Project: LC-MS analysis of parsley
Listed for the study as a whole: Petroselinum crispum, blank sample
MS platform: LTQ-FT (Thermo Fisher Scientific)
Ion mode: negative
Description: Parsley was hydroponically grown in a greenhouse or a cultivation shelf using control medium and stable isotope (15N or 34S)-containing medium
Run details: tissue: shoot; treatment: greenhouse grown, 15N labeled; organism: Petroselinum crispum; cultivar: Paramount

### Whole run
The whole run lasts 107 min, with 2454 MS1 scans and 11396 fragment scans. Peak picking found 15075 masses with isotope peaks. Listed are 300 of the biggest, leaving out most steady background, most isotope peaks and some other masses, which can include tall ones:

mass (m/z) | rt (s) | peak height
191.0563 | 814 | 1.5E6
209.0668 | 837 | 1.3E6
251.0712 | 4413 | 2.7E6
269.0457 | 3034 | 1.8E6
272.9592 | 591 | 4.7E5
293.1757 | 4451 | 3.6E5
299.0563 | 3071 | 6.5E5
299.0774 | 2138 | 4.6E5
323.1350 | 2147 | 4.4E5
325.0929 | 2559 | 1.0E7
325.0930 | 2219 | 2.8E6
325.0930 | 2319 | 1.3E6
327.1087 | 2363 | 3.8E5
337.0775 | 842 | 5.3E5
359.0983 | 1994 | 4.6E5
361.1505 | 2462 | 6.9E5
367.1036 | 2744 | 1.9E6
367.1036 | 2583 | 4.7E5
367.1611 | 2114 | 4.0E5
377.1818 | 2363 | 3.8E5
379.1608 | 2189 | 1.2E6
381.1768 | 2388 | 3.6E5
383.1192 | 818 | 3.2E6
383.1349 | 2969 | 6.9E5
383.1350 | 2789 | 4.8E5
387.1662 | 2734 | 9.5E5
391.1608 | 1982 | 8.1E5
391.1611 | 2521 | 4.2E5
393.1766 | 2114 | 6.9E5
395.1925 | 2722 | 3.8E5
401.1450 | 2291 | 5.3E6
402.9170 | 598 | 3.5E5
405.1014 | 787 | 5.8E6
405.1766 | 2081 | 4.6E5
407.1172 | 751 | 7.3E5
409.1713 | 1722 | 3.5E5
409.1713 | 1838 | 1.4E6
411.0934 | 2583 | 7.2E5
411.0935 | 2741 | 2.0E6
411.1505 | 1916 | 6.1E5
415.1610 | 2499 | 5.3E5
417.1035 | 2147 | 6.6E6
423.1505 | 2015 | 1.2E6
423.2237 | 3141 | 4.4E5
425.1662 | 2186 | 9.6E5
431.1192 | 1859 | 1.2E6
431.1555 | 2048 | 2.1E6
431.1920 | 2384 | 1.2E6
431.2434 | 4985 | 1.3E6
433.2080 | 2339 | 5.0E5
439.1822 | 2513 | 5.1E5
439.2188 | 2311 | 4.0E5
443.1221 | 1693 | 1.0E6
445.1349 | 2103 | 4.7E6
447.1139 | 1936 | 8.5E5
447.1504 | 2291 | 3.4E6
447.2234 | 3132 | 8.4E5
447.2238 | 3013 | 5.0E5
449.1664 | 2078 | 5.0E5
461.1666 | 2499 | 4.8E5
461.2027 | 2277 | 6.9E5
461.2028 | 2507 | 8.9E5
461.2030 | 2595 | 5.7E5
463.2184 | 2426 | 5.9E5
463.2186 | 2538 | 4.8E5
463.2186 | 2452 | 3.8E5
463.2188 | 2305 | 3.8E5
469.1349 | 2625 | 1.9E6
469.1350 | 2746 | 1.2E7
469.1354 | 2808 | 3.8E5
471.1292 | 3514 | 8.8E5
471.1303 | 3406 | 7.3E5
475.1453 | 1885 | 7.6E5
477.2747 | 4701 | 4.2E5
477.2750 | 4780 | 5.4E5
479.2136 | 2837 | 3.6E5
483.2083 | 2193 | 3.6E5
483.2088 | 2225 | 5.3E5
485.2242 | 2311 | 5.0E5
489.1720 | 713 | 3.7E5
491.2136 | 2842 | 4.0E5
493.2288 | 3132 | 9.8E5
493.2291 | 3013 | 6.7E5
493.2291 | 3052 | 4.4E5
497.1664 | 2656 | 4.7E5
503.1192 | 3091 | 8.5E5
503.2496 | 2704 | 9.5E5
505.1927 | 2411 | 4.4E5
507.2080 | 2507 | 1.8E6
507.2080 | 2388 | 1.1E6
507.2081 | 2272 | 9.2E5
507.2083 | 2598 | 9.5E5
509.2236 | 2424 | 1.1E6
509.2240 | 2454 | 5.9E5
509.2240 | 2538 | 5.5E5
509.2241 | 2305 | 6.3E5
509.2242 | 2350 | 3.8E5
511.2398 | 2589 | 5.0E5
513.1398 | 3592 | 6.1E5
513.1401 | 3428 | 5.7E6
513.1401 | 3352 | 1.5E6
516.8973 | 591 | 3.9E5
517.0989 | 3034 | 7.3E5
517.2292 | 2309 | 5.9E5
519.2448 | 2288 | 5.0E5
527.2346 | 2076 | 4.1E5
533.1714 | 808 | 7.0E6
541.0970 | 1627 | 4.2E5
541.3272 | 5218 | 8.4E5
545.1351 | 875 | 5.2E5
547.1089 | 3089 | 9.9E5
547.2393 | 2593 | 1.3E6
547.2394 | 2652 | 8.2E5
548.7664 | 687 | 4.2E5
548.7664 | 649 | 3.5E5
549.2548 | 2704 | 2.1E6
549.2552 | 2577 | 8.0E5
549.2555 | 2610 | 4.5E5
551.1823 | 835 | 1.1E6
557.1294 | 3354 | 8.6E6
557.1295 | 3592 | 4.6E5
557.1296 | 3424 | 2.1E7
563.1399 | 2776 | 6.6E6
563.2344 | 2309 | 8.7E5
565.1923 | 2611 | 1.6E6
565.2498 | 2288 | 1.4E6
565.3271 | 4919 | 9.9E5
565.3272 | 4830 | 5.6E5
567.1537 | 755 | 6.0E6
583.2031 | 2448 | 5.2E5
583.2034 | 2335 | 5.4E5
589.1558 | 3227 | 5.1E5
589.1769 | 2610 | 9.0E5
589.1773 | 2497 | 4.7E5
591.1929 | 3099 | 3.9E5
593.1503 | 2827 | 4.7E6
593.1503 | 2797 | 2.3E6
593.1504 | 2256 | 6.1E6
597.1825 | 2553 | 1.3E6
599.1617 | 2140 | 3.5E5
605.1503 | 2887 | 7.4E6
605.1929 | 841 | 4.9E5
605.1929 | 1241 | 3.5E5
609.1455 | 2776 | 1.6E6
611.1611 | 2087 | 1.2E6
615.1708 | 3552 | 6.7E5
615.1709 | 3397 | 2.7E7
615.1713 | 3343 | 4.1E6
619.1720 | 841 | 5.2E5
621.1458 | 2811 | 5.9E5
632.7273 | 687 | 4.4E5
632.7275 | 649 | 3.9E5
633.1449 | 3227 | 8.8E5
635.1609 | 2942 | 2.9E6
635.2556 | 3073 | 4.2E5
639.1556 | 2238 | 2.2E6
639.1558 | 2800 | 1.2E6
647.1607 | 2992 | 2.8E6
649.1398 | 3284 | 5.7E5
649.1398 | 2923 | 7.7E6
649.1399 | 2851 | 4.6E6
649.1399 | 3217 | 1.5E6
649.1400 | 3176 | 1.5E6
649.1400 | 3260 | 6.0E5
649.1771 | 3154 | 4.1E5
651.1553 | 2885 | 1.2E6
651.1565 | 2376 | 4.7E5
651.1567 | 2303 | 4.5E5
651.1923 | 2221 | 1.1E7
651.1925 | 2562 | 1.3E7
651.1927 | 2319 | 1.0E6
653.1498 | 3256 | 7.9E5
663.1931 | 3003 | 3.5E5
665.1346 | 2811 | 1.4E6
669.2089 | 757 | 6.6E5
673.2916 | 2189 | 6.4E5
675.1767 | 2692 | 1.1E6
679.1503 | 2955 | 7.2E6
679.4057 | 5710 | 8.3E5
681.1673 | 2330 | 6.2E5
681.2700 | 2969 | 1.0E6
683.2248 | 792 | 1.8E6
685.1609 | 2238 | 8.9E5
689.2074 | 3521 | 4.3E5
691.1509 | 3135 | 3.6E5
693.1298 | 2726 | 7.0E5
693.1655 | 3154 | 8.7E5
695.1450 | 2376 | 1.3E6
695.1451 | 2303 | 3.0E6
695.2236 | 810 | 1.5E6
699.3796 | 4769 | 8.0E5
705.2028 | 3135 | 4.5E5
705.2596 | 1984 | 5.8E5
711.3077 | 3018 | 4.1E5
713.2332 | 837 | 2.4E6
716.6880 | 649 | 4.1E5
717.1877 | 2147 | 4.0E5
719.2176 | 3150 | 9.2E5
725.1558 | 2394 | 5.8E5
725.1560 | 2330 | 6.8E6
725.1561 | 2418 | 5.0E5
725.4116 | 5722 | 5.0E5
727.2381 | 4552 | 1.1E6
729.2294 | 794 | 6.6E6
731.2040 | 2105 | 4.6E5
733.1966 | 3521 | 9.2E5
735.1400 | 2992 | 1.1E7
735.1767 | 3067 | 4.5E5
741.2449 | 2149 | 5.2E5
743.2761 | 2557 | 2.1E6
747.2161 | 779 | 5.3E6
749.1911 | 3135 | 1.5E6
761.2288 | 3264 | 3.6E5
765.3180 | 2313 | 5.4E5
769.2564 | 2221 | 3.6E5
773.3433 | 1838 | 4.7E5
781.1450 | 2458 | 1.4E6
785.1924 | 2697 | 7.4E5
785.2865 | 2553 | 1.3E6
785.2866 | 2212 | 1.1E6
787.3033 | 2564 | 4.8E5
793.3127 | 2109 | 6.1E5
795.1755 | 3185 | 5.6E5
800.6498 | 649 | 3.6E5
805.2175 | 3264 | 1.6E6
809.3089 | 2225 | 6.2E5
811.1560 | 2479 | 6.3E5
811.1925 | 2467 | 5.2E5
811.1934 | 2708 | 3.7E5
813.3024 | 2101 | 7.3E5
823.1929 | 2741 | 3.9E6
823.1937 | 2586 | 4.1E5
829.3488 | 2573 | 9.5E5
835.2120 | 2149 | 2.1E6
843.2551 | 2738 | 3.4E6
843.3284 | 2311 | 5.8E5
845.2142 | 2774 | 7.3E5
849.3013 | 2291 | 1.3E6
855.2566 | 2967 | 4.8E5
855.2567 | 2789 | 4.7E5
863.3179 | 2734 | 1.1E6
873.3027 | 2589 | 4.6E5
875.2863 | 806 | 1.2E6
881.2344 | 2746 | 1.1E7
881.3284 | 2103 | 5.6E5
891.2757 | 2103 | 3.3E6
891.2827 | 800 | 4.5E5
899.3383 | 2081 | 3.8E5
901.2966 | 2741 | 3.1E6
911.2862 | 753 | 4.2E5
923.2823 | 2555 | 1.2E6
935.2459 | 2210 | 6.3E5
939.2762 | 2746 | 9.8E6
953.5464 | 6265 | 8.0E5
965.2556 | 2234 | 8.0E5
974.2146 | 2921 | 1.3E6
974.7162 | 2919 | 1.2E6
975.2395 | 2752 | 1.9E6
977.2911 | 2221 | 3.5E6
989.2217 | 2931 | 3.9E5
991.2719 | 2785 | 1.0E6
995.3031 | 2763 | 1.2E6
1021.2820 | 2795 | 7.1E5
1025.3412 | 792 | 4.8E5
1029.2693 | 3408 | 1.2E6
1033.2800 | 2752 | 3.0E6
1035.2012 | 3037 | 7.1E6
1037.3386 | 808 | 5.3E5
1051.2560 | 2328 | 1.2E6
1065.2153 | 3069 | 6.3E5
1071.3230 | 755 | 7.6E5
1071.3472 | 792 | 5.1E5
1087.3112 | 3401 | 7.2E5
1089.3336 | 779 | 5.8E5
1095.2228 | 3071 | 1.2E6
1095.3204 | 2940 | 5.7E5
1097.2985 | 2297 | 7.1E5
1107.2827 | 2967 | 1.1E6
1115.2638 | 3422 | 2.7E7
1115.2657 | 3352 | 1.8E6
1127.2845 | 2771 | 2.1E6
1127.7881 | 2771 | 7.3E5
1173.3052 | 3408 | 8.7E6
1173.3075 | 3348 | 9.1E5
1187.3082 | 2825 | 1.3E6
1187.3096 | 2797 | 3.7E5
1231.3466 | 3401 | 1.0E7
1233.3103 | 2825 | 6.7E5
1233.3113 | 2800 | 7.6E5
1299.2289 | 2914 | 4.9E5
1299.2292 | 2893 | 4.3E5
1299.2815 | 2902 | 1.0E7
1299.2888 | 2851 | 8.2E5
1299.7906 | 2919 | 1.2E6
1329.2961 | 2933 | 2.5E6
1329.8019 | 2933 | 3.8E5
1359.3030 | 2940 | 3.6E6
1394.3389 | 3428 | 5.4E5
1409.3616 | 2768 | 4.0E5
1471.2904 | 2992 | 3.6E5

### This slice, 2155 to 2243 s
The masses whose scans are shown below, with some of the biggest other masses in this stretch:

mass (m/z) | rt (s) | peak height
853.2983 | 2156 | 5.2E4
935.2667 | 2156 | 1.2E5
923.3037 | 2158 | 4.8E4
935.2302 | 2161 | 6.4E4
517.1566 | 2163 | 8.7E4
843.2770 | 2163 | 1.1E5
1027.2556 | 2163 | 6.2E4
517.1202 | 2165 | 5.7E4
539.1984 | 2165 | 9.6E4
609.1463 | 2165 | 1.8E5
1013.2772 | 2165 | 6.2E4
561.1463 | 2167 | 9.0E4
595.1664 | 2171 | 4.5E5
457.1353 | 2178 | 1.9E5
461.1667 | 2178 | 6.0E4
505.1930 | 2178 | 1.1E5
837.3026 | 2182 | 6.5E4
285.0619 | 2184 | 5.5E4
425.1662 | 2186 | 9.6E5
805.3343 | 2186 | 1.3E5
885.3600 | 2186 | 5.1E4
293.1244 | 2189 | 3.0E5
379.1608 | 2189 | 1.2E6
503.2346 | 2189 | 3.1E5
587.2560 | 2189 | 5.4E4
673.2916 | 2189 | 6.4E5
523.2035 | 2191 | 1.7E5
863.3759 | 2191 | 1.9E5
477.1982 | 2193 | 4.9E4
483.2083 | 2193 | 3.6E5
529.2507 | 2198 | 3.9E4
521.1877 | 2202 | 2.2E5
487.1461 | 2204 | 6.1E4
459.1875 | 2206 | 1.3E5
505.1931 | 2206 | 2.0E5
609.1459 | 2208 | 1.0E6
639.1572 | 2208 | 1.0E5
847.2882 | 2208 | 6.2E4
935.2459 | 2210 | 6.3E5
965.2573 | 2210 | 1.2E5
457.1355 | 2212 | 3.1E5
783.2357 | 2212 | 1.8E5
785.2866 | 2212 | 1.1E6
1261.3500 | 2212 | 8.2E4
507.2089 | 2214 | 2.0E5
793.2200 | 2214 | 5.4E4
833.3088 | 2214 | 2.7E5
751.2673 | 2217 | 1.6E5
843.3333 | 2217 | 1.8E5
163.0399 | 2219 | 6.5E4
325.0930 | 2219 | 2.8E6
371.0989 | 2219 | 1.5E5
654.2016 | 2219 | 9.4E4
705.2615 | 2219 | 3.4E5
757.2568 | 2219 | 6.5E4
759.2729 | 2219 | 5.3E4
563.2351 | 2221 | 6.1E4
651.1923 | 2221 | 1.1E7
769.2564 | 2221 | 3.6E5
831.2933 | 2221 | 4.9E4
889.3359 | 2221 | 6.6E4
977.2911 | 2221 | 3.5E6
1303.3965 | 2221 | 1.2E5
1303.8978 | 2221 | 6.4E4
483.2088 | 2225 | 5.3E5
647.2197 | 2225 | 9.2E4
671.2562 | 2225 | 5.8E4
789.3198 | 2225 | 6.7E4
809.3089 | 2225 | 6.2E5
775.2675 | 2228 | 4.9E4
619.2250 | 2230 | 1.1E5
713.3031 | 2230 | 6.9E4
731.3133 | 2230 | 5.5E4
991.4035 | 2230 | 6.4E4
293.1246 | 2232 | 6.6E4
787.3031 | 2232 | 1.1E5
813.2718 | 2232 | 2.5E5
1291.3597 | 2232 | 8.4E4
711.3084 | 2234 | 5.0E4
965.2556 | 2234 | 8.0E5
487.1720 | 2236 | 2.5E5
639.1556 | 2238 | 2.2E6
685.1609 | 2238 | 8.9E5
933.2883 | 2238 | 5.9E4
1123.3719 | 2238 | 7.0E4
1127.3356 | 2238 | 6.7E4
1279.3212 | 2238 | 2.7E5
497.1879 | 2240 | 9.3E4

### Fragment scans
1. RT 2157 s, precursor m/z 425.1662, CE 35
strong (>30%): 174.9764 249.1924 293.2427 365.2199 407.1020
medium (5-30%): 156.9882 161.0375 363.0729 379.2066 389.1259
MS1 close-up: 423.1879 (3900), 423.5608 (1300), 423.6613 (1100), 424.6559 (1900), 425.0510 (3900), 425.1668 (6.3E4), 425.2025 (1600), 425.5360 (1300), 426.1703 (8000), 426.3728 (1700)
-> Tentative composition C17H29O12-. This scan alone may not settle the call. Much of the strong signal is not assigned to this ion.

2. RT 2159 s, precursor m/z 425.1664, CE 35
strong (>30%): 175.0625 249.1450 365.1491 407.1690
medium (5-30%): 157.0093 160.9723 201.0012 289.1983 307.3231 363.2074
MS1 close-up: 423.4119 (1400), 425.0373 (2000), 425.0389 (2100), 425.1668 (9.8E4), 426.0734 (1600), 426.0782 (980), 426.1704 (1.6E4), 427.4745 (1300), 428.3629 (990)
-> Tentative composition C17H29O12-. Much of the strong signal is not assigned to this ion.

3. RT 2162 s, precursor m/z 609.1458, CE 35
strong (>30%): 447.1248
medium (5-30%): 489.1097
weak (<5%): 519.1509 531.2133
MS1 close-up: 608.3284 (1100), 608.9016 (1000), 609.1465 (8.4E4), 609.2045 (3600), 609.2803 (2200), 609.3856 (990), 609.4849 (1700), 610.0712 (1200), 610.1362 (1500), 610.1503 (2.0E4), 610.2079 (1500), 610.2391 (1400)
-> Composition C27H29O16-; not identified further. This scan alone may not settle the call. Much of the strong signal is not assigned to this ion.

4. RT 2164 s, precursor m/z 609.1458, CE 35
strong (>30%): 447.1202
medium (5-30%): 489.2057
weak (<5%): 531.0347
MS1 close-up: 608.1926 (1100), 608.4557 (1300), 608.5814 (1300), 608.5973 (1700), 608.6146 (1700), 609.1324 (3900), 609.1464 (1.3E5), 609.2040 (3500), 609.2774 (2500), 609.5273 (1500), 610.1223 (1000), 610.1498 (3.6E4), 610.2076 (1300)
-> Composition C27H29O16-; not identified further. This scan alone may not settle the call. Much of the strong signal is not assigned to this ion.

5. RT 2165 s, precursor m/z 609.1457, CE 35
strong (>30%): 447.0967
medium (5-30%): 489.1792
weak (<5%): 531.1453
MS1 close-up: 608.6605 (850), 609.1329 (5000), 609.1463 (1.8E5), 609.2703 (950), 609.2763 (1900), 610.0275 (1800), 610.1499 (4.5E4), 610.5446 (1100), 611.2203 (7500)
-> Composition C27H29O16-; not identified further. This scan alone may not settle the call.

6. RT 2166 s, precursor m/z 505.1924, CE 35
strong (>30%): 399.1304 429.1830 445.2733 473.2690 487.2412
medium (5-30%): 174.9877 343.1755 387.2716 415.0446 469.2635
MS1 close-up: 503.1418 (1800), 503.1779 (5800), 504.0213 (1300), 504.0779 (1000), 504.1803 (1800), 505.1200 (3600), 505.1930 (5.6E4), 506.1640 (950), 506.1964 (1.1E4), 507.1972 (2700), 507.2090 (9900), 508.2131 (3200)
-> Fragments: 399.1304 C18H23O10-, 343.1755 C17H27O7-, 174.9877 C5H3O7-. Tentative composition C22H33O13-. Much of the strong signal is not assigned to this ion.

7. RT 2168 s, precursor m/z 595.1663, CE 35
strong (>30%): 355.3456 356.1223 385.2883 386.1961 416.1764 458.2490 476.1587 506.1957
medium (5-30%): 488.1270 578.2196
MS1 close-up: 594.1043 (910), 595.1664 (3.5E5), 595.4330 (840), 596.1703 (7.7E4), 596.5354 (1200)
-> Tentative composition C27H31O15-. This scan alone may not settle the call. Much of the strong signal is not assigned to this ion.

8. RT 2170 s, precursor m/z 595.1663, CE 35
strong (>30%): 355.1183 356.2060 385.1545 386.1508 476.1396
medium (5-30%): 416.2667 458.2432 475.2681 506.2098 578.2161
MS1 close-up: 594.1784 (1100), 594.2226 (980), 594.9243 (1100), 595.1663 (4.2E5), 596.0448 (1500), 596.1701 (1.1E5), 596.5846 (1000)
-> Tentative composition C27H31O15-. This scan alone may not settle the call. Much of the strong signal is not assigned to this ion.

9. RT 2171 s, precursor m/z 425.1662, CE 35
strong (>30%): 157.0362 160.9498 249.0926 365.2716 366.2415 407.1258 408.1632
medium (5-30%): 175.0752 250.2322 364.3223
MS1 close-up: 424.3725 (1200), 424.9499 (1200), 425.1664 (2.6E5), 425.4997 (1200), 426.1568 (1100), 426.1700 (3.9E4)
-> Tentative composition C17H29O12-. Much of the strong signal is not assigned to this ion.

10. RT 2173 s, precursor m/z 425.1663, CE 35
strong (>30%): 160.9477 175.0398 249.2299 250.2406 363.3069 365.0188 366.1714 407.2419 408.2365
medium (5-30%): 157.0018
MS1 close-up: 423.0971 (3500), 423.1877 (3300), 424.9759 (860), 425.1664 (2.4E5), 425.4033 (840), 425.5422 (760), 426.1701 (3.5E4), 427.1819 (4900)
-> Tentative composition C17H29O12-. This scan alone may not settle the call. Much of the strong signal is not assigned to this ion.

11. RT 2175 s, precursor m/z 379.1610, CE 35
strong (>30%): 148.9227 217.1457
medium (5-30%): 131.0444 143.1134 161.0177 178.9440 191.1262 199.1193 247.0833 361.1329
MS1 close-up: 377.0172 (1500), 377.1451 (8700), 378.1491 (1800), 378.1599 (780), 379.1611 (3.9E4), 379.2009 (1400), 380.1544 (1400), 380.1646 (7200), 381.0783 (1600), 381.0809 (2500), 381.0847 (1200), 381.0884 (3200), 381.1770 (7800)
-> Tentative composition C16H27O10-. Much of the strong signal is not assigned to this ion.

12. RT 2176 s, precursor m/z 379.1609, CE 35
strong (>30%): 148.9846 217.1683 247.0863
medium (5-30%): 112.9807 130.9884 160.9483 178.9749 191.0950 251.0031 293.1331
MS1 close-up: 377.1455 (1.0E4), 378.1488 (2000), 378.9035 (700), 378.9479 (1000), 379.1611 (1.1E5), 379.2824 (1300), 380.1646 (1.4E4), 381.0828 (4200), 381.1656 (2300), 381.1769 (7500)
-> Tentative composition C16H27O10-. Another ion of the same compound would help confirm this. Much of the strong signal is not assigned to this ion.

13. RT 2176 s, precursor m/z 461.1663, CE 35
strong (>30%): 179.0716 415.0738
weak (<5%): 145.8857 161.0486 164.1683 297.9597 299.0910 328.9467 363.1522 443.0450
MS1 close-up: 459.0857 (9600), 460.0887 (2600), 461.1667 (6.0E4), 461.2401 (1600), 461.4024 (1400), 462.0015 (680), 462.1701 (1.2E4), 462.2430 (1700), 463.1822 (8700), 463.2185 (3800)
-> Tentative composition C20H29O12-. Much of the strong signal is not assigned to this ion.

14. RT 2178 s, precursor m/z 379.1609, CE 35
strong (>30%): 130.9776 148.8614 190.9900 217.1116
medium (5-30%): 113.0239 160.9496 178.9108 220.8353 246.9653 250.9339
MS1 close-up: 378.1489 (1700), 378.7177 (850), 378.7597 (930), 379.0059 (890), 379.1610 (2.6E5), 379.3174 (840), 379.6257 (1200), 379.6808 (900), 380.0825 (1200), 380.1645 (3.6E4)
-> Tentative composition C16H27O10-. Much of the strong signal is not assigned to this ion.

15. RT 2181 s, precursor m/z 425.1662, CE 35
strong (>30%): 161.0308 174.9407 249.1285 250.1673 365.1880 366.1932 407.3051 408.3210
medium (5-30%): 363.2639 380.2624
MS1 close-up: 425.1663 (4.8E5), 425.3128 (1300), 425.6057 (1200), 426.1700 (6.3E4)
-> Tentative composition C17H29O12-. This scan alone may not settle the call. Much of the strong signal is not assigned to this ion.

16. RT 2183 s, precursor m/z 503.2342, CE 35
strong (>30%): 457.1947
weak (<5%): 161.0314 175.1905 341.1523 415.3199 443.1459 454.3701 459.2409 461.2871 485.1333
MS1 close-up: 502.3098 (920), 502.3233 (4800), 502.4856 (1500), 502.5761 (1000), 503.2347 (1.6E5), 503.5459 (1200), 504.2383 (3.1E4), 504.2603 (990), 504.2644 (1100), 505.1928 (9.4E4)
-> Ranked ion formulas (unconfirmed): C28H34F3N2OS-, score 0.40. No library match.

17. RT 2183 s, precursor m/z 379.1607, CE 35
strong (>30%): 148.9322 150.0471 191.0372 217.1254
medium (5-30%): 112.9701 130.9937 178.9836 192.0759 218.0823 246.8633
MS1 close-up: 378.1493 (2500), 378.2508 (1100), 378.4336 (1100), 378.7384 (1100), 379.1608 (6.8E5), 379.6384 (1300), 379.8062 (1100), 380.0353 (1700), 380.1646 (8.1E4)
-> Tentative composition C16H27O10-. Another ion of the same compound would help confirm this. Much of the strong signal is not assigned to this ion.

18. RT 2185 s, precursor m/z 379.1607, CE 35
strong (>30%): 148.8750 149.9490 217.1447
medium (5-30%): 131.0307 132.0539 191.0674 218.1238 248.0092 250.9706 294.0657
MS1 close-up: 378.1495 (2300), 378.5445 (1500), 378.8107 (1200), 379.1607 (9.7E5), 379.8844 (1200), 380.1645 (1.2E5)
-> Tentative composition C16H27O10-. Much of the strong signal is not assigned to this ion.

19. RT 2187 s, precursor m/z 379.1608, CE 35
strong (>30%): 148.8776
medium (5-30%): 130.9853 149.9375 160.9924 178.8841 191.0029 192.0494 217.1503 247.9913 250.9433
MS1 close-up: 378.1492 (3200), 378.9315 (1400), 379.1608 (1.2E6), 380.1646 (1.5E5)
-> Tentative composition C16H27O10-. Another ion of the same compound would help confirm this. Much of the strong signal is not assigned to this ion.

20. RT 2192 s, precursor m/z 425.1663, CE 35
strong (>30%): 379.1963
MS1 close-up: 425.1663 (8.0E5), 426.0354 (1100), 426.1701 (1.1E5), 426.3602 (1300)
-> Tentative composition C17H29O12-. This scan alone may not settle the call. Much of the strong signal is not assigned to this ion.

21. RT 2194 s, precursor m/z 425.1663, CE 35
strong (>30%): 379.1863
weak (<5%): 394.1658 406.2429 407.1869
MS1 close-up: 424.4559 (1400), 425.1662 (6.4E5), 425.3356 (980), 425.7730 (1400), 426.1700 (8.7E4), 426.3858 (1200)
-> Composition C17H29O12-; not identified further. This scan alone may not settle the call. Much of the strong signal is not assigned to this ion.

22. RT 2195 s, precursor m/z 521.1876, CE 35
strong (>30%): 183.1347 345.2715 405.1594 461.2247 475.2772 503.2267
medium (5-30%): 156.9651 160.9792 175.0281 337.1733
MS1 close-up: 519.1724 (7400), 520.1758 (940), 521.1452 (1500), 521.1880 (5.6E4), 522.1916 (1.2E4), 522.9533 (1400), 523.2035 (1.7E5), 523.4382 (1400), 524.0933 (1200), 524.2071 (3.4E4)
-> Tentative composition C22H33O14-. Much of the strong signal is not assigned to this ion.

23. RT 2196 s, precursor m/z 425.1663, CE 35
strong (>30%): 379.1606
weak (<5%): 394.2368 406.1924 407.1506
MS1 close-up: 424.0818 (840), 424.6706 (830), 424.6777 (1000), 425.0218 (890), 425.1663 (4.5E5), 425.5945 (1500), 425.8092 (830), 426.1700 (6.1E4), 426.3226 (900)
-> Composition C17H29O12-; not identified further. Confidence 0.95.

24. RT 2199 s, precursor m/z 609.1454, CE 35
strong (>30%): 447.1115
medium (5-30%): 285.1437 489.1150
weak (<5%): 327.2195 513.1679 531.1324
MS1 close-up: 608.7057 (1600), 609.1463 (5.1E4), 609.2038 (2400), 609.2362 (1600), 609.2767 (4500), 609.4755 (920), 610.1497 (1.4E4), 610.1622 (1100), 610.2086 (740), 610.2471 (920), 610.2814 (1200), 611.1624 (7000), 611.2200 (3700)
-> Tentative composition C27H29O16-. This scan alone may not settle the call.

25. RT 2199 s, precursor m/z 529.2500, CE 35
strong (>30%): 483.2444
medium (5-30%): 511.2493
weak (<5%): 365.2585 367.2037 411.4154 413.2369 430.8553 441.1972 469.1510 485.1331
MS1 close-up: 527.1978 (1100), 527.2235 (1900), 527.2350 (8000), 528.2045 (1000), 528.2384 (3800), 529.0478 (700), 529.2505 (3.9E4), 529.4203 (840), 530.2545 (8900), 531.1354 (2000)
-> Losses from the precursor: CH2O2 to 483.2444. Ranked ion formulas (unconfirmed): C35H33N2O3-, score 0.84. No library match.

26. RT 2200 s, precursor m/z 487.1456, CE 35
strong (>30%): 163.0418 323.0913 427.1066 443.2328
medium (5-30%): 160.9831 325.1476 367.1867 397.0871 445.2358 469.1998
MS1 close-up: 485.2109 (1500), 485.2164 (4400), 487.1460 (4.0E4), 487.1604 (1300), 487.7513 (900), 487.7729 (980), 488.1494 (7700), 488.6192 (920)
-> Tentative composition C21H27O13-. Much of the strong signal is not assigned to this ion.

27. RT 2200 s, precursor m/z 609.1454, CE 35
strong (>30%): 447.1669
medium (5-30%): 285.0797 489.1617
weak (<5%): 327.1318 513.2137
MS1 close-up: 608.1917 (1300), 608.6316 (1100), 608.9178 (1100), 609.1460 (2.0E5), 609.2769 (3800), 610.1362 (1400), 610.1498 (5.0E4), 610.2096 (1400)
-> Composition C27H29O16-; not identified further. Confidence 0.93.

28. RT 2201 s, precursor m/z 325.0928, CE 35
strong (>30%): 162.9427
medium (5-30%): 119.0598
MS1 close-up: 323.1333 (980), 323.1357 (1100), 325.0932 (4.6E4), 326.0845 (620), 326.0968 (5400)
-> Tentative composition C15H17O8-. This scan alone may not settle the call. Much of the strong signal is not assigned to this ion.

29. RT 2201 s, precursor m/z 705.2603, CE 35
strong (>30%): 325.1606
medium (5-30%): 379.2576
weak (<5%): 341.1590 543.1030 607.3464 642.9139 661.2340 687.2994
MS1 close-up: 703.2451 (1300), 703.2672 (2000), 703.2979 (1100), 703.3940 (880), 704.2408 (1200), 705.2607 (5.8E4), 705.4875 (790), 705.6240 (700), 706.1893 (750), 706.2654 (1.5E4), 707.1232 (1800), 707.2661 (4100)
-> Ranked ion formulas (unconfirmed): C38H44BrF2N4O2-, score 0.83. Top candidate: [M-H]- of C38H45BrF2N4O2. If C38H44BrF2N4O2-: assigned product ions: 661.2340 C36H40BrF2N4O-, 379.2576 C22H33F2N2O-. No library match.

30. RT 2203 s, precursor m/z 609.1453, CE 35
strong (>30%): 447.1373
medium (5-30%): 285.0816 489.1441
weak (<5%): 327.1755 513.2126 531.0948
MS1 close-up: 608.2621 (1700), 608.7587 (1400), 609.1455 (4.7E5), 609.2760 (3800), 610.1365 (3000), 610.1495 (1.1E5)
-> Composition C27H29O16-; not identified further.

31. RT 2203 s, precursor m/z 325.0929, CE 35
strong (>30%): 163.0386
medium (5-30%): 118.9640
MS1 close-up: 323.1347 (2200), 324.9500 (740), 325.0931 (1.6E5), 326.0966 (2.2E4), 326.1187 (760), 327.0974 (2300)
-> Tentative composition C15H17O8-. This scan alone may not settle the call.

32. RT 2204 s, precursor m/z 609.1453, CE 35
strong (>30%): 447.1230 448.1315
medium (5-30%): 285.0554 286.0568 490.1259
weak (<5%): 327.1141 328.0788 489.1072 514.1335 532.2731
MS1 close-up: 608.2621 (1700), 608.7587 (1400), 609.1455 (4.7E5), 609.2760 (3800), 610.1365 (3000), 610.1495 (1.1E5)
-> Composition C27H29O16-; not identified further. This scan alone may not settle the call. Much of the strong signal is not assigned to this ion.

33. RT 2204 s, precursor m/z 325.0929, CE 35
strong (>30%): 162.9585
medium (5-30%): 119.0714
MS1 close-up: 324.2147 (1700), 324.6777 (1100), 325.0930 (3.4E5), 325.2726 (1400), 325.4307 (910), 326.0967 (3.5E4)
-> Tentative composition C15H17O8-. This scan alone may not settle the call. Much of the strong signal is not assigned to this ion.

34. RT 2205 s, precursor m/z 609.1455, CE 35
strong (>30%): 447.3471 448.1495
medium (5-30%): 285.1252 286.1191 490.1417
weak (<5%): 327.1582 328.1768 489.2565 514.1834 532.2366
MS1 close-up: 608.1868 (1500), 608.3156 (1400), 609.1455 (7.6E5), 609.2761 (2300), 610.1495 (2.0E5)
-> Tentative composition C27H29O16-. This scan alone may not settle the call.

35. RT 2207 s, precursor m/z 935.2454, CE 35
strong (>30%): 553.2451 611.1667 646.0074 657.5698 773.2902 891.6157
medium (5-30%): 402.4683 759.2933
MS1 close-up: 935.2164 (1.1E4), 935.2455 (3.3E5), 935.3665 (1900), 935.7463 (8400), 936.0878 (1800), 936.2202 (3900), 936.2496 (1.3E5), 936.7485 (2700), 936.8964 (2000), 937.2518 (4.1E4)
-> Fragment formulas: 611.1667 C20H35O21-, 553.2451 C31H37O9-. Tentative composition C42H47O24-. Confidence 0.65.

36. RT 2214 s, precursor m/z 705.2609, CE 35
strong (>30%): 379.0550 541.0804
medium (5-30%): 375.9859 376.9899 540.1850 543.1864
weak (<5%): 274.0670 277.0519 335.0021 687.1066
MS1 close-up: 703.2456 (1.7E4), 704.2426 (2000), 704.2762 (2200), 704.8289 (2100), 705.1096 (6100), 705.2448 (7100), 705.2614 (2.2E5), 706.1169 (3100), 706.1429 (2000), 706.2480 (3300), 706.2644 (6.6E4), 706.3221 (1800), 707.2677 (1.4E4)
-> Ranked ion formulas (unconfirmed): C35H40F3N2O10-, score 0.81. Top candidate: [M-H]- of C35H41F3N2O10. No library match.

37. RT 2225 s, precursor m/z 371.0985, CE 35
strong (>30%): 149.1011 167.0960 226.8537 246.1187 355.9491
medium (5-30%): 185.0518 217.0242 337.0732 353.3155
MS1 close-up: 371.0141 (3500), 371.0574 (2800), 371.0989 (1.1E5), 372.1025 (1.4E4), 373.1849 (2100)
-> Ranked ion formulas (unconfirmed): C20H20ClN2OS-, score 0.25. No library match.

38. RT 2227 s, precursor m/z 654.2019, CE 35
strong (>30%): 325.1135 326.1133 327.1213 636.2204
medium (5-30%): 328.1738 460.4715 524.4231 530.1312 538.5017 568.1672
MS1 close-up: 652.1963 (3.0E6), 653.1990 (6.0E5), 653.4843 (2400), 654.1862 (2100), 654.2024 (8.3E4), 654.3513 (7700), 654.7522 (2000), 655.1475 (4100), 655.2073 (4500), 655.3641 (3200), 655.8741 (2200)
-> No formula scored well. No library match.

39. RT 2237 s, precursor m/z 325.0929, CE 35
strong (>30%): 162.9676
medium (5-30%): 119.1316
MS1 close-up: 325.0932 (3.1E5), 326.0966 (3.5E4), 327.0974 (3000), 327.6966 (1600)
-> Tentative composition C15H17O8-. This scan alone may not settle the call. Much of the strong signal is not assigned to this ion.

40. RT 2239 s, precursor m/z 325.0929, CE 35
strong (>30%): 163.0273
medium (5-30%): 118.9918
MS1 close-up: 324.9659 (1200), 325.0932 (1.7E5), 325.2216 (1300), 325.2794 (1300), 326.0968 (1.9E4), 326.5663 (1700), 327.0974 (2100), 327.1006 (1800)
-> Tentative composition C15H17O8-. This scan alone may not settle the call. Much of the strong signal is not assigned to this ion.

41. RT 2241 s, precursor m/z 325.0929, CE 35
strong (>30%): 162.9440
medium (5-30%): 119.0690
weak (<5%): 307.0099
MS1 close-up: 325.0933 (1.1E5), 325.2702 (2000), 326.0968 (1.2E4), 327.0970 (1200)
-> Tentative composition C15H17O8-. This scan alone may not settle the call. Much of the strong signal is not assigned to this ion.

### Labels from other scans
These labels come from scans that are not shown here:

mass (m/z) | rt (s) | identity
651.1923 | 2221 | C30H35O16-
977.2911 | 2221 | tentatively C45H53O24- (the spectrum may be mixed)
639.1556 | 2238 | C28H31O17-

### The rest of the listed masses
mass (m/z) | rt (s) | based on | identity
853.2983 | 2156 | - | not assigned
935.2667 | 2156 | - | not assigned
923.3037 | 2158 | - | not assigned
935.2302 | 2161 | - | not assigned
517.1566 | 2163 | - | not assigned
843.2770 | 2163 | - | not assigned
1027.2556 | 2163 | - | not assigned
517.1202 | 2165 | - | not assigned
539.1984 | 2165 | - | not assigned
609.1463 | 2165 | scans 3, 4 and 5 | probably C27H29O16- (the spectrum may be mixed)
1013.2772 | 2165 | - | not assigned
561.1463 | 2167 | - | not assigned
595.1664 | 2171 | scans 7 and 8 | tentatively C27H31O15- (the spectrum may be mixed)
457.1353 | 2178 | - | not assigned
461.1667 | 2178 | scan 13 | tentatively C20H29O12- (the spectrum may be mixed)
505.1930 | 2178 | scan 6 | tentatively C22H33O13- (the spectrum may be mixed)
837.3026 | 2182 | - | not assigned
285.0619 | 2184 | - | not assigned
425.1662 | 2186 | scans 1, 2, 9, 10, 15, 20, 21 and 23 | tentatively C17H29O12- (the spectrum may be mixed)
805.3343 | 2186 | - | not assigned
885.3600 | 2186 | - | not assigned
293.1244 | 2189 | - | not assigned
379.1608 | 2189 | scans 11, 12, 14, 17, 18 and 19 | tentatively C16H27O10- (the spectrum may be mixed)
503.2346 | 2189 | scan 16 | not assigned
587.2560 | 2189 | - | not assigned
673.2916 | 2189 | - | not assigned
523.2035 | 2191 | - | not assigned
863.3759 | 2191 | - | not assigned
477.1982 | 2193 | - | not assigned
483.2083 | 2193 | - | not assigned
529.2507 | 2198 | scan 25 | not assigned
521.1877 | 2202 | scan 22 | tentatively C22H33O14- (the spectrum may be mixed)
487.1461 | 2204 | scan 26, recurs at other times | tentatively C21H27O13- (the spectrum may be mixed) (perhaps background, or a peak's tail)
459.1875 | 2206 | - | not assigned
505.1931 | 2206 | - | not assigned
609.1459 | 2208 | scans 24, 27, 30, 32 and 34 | tentatively C27H29O16-
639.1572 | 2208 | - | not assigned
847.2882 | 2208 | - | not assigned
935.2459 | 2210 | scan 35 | tentatively C42H47O24-
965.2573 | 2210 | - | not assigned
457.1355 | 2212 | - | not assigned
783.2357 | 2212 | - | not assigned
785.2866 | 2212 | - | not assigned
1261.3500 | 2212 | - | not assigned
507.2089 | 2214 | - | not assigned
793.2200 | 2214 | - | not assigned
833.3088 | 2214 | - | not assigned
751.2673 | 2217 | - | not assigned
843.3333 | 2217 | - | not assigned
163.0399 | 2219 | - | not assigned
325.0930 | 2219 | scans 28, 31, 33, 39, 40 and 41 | tentatively C15H17O8- (the spectrum may be mixed)
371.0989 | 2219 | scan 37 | not assigned
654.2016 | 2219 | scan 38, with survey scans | probably an isotope peak of 651.1923
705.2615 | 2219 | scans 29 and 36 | not assigned
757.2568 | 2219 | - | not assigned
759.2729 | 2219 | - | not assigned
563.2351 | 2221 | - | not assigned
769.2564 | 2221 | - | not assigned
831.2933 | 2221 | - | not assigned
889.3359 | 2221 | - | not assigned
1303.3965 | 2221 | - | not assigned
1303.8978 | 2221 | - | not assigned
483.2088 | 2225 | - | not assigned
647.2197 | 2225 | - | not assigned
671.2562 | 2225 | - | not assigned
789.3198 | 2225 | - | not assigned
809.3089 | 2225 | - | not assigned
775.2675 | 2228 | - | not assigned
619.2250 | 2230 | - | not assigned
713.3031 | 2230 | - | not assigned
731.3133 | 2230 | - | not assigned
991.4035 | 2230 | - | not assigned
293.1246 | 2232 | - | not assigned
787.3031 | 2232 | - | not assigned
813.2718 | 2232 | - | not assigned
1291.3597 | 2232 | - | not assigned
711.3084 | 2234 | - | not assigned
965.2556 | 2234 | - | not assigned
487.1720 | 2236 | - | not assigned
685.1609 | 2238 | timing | probably [M+HCOO]- of the molecule that gives 639.1556 (C28H32O17)
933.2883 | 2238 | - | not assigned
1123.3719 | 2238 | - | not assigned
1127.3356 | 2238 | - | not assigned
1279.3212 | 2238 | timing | probably [2M-H]- of the molecule that gives 639.1556 (C28H32O17)
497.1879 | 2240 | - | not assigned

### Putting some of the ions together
- At 2238 s, 3 masses probably come from one molecule, C28H32O17: 639.1556 [M-H]-, 685.1609 [M+HCOO]- and 1279.3212 [2M-H]-.